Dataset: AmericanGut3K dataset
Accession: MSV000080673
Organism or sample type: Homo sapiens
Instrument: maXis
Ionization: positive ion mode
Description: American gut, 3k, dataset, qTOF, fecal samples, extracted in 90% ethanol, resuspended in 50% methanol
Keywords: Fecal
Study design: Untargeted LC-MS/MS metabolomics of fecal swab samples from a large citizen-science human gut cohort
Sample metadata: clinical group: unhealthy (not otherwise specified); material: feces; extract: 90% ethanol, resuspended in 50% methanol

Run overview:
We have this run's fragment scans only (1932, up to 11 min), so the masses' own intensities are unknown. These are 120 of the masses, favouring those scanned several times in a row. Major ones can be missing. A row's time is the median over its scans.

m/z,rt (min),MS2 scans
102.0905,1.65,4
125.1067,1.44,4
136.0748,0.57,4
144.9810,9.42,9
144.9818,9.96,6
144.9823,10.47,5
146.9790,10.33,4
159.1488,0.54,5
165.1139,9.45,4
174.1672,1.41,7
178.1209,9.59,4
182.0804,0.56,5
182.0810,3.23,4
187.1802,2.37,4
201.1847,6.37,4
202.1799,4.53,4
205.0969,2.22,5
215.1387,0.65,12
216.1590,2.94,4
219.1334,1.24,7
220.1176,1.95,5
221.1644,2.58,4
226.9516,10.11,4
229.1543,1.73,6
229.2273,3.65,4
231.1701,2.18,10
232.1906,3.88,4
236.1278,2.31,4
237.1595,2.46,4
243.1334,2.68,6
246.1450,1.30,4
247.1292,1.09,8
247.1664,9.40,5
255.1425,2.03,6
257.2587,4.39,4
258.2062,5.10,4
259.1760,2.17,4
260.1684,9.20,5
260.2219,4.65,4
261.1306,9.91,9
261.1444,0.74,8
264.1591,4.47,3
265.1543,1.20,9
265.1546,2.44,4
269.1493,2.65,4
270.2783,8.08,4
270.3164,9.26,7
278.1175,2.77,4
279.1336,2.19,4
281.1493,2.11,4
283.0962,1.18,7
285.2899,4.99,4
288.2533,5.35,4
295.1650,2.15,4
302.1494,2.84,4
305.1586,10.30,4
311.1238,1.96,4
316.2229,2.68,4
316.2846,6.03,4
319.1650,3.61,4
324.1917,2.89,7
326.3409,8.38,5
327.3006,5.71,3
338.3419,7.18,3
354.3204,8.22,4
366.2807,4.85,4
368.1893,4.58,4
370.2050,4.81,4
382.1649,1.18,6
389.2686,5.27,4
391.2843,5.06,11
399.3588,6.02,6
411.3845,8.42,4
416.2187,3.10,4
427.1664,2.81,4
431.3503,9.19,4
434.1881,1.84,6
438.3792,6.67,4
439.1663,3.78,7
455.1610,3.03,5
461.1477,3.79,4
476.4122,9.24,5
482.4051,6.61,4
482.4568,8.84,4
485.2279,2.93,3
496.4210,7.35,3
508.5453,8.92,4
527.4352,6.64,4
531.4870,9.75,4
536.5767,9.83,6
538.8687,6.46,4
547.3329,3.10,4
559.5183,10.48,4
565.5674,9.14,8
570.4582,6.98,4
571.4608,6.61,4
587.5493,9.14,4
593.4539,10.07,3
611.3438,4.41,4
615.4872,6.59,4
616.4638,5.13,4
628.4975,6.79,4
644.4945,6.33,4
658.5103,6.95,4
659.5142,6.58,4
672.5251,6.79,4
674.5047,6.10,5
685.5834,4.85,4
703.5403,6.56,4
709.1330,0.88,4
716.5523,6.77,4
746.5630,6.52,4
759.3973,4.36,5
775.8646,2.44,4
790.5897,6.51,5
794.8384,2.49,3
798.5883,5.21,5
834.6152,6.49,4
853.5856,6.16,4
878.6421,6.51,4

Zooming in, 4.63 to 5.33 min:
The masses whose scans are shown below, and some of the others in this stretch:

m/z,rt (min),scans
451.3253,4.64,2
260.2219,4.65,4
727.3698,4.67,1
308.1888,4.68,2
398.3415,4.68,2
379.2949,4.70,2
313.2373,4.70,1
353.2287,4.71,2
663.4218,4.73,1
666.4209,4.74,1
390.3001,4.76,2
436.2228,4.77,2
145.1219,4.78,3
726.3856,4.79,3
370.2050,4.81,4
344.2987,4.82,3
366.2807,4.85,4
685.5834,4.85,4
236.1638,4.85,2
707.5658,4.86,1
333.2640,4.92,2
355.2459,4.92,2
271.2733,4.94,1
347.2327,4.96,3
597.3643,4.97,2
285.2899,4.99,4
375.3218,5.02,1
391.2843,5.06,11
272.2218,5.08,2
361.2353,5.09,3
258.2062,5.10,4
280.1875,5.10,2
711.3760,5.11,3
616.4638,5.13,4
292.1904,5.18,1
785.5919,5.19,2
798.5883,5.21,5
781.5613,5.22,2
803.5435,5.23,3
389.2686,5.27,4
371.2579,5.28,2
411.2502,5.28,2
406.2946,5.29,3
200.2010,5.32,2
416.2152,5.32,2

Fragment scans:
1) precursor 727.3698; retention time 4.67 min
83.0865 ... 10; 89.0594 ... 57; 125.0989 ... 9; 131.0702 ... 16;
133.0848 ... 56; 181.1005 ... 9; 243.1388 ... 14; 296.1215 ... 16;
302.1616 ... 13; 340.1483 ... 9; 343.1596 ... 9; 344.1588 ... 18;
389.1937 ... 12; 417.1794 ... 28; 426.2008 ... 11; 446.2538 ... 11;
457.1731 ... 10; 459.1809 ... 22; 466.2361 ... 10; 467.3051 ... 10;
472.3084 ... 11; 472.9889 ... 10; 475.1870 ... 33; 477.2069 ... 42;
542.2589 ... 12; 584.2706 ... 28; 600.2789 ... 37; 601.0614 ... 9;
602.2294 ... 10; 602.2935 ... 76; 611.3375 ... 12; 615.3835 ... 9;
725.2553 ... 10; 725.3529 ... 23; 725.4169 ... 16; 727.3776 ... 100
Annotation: Small ions: 131.0702 C6H11O3+, 89.0594 C4H9O2+.

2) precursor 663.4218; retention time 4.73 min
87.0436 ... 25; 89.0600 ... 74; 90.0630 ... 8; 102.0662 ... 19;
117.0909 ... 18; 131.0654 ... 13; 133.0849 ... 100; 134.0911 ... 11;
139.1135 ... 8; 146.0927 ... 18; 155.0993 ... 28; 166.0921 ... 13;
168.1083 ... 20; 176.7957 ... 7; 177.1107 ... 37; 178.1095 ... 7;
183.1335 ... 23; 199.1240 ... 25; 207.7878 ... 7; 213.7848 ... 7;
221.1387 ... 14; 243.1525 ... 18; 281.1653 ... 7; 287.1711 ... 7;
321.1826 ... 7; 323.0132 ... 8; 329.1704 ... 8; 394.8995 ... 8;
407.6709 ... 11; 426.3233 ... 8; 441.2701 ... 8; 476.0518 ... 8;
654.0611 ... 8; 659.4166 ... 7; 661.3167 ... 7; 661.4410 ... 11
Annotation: Small ions: 117.0909 C6H13O2+, 89.0600 C4H9O2+, 87.0436 C4H7O2+.

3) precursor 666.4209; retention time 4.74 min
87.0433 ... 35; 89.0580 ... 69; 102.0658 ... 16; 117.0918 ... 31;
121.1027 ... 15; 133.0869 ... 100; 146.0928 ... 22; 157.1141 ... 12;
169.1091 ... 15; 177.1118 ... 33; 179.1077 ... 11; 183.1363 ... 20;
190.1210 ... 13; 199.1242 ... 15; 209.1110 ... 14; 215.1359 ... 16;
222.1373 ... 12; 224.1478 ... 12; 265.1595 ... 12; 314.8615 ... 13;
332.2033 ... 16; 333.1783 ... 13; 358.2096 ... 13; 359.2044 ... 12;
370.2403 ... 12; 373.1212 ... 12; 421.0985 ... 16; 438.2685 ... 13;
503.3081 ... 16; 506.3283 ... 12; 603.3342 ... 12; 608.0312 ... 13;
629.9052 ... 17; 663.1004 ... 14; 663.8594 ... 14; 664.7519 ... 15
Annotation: Small ions: 87.0433 C4H7O2+.

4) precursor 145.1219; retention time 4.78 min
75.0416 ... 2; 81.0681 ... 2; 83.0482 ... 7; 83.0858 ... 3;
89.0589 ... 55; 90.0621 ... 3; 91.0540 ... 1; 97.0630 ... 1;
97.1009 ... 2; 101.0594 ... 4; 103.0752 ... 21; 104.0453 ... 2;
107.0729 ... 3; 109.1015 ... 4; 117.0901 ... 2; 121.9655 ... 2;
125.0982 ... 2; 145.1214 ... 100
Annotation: Likely formula C8H16O2 ([M+H]+, ion C8H17O2+). Estimated probability 0.96. Likely class: Fatty Acyls.
Structure candidates for C8H16O2 [M+H]+, most likely first: octanoate, CCCCCCCC(=O)O, p=23%; 6-Methylheptanoic acid, CC(C)CCCCC(=O)O, p=5%; Methyl heptanoate, CCCCCCC(=O)OC, p=4%; not listed, p=68%
Assigned peaks: 83.0482: C5H7O+; 83.0858: C6H11+ loss of C2H6O2; 101.0594: C5H9O2+ loss of C3H8; 103.0752: C5H11O2+ loss of C3H6; 109.1015: C8H13+ loss of 2 H2O; 117.0901: C6H13O2+ loss of C2H4; 145.1214: C8H17O2+ precursor

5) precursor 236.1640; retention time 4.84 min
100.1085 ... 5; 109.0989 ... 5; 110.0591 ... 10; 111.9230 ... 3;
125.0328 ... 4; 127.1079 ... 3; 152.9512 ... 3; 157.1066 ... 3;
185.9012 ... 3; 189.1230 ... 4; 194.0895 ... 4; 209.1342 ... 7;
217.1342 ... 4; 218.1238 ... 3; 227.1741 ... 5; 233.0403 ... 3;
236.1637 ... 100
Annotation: Tentative composition C14H22NO2+.

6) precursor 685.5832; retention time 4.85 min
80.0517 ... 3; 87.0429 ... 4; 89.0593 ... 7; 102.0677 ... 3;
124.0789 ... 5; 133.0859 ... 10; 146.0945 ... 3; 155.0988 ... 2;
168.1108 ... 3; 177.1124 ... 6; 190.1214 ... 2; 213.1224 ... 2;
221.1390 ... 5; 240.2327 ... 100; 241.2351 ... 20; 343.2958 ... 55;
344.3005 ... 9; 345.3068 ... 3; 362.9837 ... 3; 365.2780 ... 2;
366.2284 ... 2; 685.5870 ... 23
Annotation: Ion formula C38H77N4O6+; adduct and structure open. Estimated probability 0.97.
Assigned peaks: 240.2327: C15H30NO+; 343.2958: C19H39N2O3+; 685.5870: C38H77N4O6+ precursor

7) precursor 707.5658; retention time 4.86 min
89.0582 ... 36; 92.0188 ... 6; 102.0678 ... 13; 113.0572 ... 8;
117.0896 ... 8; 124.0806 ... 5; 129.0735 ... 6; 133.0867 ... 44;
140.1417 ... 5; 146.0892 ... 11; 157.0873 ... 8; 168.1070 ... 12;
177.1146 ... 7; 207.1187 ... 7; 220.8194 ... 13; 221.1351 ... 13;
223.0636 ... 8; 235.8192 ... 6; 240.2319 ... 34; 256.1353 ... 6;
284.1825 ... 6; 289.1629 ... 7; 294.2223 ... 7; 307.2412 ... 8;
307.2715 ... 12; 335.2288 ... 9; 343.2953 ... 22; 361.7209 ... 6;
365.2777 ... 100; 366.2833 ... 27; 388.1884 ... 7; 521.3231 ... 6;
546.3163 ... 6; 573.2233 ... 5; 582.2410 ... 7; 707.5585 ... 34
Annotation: Ion formula C38H76N4NaO6+; adduct and structure open. This ion alone may not settle the call. Estimated probability 0.95.
Assigned peaks: 113.0572: C4H10NaO2+; 240.2319: C15H30NO+; 284.1825: C13H27NNaO4+; 294.2223: C21H28N+; 307.2412: C23H31+; 307.2715: C17H36N2NaO+; 707.5585: C38H76N4NaO6+ precursor

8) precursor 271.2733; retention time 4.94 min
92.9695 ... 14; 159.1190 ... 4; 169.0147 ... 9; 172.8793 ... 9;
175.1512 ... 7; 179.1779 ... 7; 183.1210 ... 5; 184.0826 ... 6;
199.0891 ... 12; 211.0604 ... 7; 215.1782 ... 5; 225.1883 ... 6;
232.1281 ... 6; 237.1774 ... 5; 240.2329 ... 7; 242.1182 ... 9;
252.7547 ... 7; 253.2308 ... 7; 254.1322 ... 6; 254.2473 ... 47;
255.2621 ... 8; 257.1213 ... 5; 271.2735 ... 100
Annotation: Tentatively putrescine-C12:0, CCCCCCCCCCCC(=O)NCCCCN or a related isomer (C16H34N2O, [M+H]+).

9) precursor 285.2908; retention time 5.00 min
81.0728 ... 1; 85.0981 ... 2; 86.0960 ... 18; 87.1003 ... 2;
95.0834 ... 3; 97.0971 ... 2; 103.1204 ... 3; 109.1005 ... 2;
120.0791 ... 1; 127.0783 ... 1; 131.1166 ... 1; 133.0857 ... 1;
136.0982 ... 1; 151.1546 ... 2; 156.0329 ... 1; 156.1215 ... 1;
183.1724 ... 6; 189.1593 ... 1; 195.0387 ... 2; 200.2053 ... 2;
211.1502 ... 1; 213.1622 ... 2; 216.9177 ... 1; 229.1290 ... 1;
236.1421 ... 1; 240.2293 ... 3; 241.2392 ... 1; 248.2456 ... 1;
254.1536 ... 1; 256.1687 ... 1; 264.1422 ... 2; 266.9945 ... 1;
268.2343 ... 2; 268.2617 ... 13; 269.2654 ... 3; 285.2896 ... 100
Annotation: Likely formula C17H36N2O ([M+H]+, ion C17H37N2O+). Estimated probability 0.92.
Assigned peaks: 86.0960: C5H12N+; 109.1005: C8H13+; 131.1166: C6H15N2O+; 268.2617: C17H34NO+ loss of NH3; 285.2896: C17H37N2O+ precursor

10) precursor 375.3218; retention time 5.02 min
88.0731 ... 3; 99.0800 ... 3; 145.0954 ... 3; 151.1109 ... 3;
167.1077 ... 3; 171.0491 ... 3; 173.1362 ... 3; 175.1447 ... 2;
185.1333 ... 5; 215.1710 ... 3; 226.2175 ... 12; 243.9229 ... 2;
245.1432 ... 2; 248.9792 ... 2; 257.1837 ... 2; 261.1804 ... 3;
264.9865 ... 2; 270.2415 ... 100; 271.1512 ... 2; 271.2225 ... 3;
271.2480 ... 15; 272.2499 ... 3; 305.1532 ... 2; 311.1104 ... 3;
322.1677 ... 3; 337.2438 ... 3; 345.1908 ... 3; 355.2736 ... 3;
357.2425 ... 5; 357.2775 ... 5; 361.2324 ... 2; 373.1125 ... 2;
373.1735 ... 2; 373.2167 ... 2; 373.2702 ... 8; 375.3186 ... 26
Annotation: Tentative composition C20H43N2O4+. Estimated probability 0.57.
Assigned peaks: 270.2415: C16H32NO2+; 375.3186: C20H43N2O4+ precursor

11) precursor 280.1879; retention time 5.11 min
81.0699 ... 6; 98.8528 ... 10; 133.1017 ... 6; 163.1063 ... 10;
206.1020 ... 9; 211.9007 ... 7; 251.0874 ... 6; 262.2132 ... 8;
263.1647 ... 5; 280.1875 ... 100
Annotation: Ion formula C14H27NNaO3+; adduct and structure open. This ion alone may not settle the call.

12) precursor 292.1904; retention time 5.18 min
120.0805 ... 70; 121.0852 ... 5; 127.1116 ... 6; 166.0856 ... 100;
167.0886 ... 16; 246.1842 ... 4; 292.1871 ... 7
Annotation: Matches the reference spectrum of Phe-C8:0. Formula C17H25NO3, ion [M+H]+, structure CCCCCCCC(=O)NC(Cc1ccccc1)C(=O)O.
Assigned peaks: 120.0805: C8H10N+ phenylalanine immonium; 127.1116: C8H15O+ (*C(=O)CCCCCCC); 166.0856: C9H12NO2+ (*NC(Cc1ccccc1)C(=O)O); 246.1842: C16H24NO+ loss of CH2O2; 292.1871: C17H26NO3+ precursor

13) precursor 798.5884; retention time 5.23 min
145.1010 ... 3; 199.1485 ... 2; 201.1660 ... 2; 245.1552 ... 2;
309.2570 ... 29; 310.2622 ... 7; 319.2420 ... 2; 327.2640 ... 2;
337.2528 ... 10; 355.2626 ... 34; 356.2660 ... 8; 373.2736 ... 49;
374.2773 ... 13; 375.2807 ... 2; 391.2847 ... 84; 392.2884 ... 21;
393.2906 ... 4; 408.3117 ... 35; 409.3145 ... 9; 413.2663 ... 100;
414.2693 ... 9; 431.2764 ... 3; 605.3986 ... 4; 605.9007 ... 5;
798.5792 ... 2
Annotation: Ion formula C48H80NO8+; adduct and structure open. This ion alone may not settle the call. Estimated probability 0.93.
Assigned peaks: 309.2570: C23H33+; 337.2528: C24H33O+; 355.2626: C24H35O2+; 373.2736: C24H37O3+; 391.2847: C24H39O4+; 408.3117: C24H42NO4+; 413.2663: C26H37O4+; 798.5792: C48H80NO8+ precursor

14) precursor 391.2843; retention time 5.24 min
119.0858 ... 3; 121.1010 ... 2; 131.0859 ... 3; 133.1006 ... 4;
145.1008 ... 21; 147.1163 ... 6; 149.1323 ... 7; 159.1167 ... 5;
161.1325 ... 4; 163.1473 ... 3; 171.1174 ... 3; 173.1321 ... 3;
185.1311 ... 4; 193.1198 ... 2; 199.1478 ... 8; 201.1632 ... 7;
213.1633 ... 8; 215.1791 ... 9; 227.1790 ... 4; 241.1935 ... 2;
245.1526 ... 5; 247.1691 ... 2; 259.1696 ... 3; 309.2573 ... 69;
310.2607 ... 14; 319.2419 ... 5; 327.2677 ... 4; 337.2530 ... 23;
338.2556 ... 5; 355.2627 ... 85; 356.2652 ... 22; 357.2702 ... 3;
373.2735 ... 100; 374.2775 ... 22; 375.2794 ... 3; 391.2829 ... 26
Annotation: 12-Ketolithocholic acid, C24H38O4, [M+H]+, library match (level 2). SMILES CC(CCC(=O)O)C1CCC2C3CCC4CC(O)CCC4(C)C3CC(=O)C12C.
Assigned peaks: 145.1008: C11H13+; 149.1323: C11H17+; 161.1325: C12H17+; 163.1473: C12H19+; 199.1478: C15H19+; 201.1632: C15H21+; 213.1633: C16H21+; 215.1791: C16H23+; 227.1790: C17H23+; 245.1526: C16H21O2+; 247.1691: C16H23O2+; 259.1696: C17H23O2+; 309.2573: C23H33+; 319.2419: C24H31+; 327.2677: C23H35O+ loss of CH2O2 + H2O; 337.2530: C24H33O+ loss of 3 H2O; 355.2627: C24H35O2+ loss of 2 H2O; 373.2735: C24H37O3+ loss of H2O; 391.2829: C24H39O4+ precursor

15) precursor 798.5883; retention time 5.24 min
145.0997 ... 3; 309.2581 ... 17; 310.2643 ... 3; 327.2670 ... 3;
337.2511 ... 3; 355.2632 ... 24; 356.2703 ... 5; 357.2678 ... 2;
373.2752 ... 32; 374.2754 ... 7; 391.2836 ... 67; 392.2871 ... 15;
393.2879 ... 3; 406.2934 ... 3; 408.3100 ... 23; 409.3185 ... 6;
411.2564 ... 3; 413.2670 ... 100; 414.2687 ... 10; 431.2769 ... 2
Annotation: Ion formula C48H80NO8+; adduct and structure open. This ion alone may not settle the call. Estimated probability 0.92.
Assigned peaks: 309.2581: C23H33+; 355.2632: C24H35O2+; 373.2752: C27H35N+•; 391.2836: C24H39O4+; 408.3100: C24H42NO4+; 413.2670: C26H37O4+

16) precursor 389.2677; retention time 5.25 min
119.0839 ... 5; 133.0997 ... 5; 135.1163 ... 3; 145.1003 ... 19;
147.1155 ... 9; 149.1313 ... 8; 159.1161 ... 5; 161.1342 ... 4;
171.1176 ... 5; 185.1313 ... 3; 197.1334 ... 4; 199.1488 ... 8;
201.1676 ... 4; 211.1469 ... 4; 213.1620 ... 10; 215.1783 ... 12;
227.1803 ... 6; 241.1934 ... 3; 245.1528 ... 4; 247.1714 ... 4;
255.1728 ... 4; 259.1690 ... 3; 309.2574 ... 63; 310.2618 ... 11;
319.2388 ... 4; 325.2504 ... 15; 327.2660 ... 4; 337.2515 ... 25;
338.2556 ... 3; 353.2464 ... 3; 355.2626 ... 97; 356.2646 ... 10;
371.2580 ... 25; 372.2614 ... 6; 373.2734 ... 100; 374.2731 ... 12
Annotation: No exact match. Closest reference: methyl (3alpha)-3-hydroxy-12-oxocholan-24-oate, COC(=O)CCC(C)C1CCC2C3CCC4CC(O)CCC4(C)C3CC(=O)C12C ([M+H]+ 405.2999), shifted by -16.0313 (-CH4). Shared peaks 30, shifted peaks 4. Likely C24H36O4, observed as [M+H]+. The link is tentative.
Assigned peaks: 135.1163: C10H15+; 145.1003: C11H13+; 147.1155: C11H15+; 149.1313: C11H17+; 159.1161: C12H15+; 185.1313: C14H17+; 211.1469: C16H19+; 213.1620: C16H21+; 215.1783: C16H23+; 241.1934: C18H25+; 245.1528: C16H21O2+; 255.1728: C18H23O+; 259.1690: C17H23O2+; 309.2574: C23H33+ loss of CH4O4; 327.2660: C23H35O+ loss of CH2O3; 353.2464: C24H33O2+ loss of 2 H2O; 371.2580: C24H35O3+ loss of H2O

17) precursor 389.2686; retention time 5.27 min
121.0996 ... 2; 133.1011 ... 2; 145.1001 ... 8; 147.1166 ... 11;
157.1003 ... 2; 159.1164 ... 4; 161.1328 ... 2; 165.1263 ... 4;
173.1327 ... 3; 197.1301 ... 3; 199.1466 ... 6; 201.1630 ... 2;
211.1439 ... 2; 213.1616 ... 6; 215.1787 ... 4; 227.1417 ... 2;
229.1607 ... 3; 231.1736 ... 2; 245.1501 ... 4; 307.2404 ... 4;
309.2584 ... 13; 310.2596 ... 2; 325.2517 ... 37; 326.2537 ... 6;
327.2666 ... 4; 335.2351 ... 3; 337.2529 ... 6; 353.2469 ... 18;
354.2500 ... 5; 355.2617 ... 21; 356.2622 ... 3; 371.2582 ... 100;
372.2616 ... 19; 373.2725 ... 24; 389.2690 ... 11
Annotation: Ion formula C24H37O4+; adduct and structure open. Estimated probability 1.00. Likely class: Steroids and steroid derivatives.
Assigned peaks: 145.1001: C11H13+; 147.1166: C11H15+; 199.1466: C15H19+; 215.1787: C16H23+; 309.2584: C23H33+ loss of CH4O4; 325.2517: C23H33O+ loss of CH2O2 + H2O; 353.2469: C24H33O2+ loss of 2 H2O; 371.2582: C24H35O3+ loss of H2O; 389.2690: C24H37O4+ precursor

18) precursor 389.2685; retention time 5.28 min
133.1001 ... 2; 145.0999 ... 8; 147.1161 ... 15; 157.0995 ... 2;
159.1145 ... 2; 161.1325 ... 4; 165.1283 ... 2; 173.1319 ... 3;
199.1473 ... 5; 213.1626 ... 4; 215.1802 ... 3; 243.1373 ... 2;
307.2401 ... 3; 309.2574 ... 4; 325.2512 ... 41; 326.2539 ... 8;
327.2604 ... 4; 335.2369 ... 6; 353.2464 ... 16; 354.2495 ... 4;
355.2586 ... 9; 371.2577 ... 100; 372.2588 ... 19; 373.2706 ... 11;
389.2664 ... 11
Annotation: Ion formula C24H37O4+; adduct and structure open. Estimated probability 1.00.
Assigned peaks: 145.0999: C11H13+; 147.1161: C11H15+; 161.1325: C12H17+; 199.1473: C15H19+; 213.1626: C16H21+; 325.2512: C23H33O+ loss of CH2O2 + H2O; 335.2369: C24H31O+ loss of 3 H2O; 353.2464: C24H33O2+ loss of 2 H2O; 371.2577: C24H35O3+ loss of H2O; 389.2664: C24H37O4+ precursor

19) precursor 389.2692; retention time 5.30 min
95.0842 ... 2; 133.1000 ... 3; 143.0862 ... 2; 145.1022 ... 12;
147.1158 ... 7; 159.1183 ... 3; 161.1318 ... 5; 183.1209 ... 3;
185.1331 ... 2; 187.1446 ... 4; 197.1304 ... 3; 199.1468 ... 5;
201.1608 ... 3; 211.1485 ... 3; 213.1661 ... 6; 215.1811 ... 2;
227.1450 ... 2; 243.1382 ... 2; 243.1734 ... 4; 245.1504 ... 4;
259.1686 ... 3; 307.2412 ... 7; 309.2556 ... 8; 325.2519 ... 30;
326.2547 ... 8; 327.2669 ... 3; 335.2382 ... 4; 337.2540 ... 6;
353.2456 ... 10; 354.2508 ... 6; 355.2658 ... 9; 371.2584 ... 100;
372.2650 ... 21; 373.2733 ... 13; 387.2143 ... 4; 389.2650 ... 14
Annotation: Ion formula C24H37O4+; adduct and structure open. Estimated probability 1.00. Likely class: Steroids and steroid derivatives.
Assigned peaks: 147.1158: C11H15+; 161.1318: C12H17+; 199.1468: C15H19+; 307.2412: C23H31+; 309.2556: C23H33+ loss of CH4O4; 325.2519: C23H33O+ loss of CH2O2 + H2O; 353.2456: C24H33O2+ loss of 2 H2O; 371.2584: C24H35O3+ loss of H2O; 372.2650: C24H36O3+•; 389.2650: C24H37O4+ precursor

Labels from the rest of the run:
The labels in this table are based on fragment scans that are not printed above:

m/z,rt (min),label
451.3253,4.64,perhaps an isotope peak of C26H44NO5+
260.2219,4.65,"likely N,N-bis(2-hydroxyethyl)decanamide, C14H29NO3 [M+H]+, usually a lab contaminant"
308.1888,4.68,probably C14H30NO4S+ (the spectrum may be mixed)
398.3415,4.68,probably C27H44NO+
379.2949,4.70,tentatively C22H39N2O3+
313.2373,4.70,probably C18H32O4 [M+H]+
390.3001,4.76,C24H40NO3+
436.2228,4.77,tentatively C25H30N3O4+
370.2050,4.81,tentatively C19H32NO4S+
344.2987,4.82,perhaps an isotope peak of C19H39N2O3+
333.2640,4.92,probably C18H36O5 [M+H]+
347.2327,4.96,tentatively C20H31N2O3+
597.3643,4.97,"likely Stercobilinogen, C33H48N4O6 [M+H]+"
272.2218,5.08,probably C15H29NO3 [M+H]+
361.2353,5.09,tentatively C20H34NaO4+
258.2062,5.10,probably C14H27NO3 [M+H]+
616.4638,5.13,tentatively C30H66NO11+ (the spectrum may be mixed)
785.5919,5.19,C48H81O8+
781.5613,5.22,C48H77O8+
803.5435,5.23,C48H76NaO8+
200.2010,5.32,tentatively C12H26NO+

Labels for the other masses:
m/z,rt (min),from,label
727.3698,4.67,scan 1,unknown
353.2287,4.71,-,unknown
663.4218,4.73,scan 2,unknown
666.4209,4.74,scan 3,unknown
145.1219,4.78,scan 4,probably C8H16O2 [M+H]+
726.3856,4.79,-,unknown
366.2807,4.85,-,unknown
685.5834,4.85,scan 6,C38H77N4O6+
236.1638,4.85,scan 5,tentatively C14H22NO2+
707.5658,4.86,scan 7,probably C38H76N4NaO6+
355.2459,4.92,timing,probably [M+Na]+ of the molecule that gives 333.2640 (C18H36O5)
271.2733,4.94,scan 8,"tentatively putrescine-C12:0 or an isomer, C16H34N2O [M+H]+"
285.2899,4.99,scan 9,probably C17H36N2O [M+H]+
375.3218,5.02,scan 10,tentatively C20H43N2O4+
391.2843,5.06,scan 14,"putatively 12-Ketolithocholic acid, C24H38O4 [M+H]+"
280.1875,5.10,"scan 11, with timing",probably [M+Na]+ of the molecule that gives 258.2062 (C14H27NO3)
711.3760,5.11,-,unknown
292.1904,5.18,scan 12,"putatively Phe-C8:0, C17H25NO3 [M+H]+"
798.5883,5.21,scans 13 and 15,probably C48H80NO8+
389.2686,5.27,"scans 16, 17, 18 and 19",probably C24H36O4 [M+H]+
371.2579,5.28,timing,probably [M+H-H2O]+ of the molecule that gives 389.2686 (C24H36O4)
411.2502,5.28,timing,probably [M+Na]+ of the molecule that gives 389.2686 (C24H36O4)
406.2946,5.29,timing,probably [M+NH4]+ of the molecule that gives 389.2686 (C24H36O4)
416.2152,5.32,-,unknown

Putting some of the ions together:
- At 4.92 min, 2 masses probably come from one molecule, C18H36O5: 333.2640 [M+H]+ and 355.2459 [M+Na]+.
- At 5.10 min, 2 masses probably come from one molecule, C14H27NO3: 258.2062 [M+H]+ and 280.1875 [M+Na]+.
- At 5.27 min, 4 masses probably come from one molecule, C24H36O4: 389.2686 [M+H]+, 411.2502 [M+Na]+, 406.2946 [M+NH4]+ and 371.2579 [M+H-H2O]+.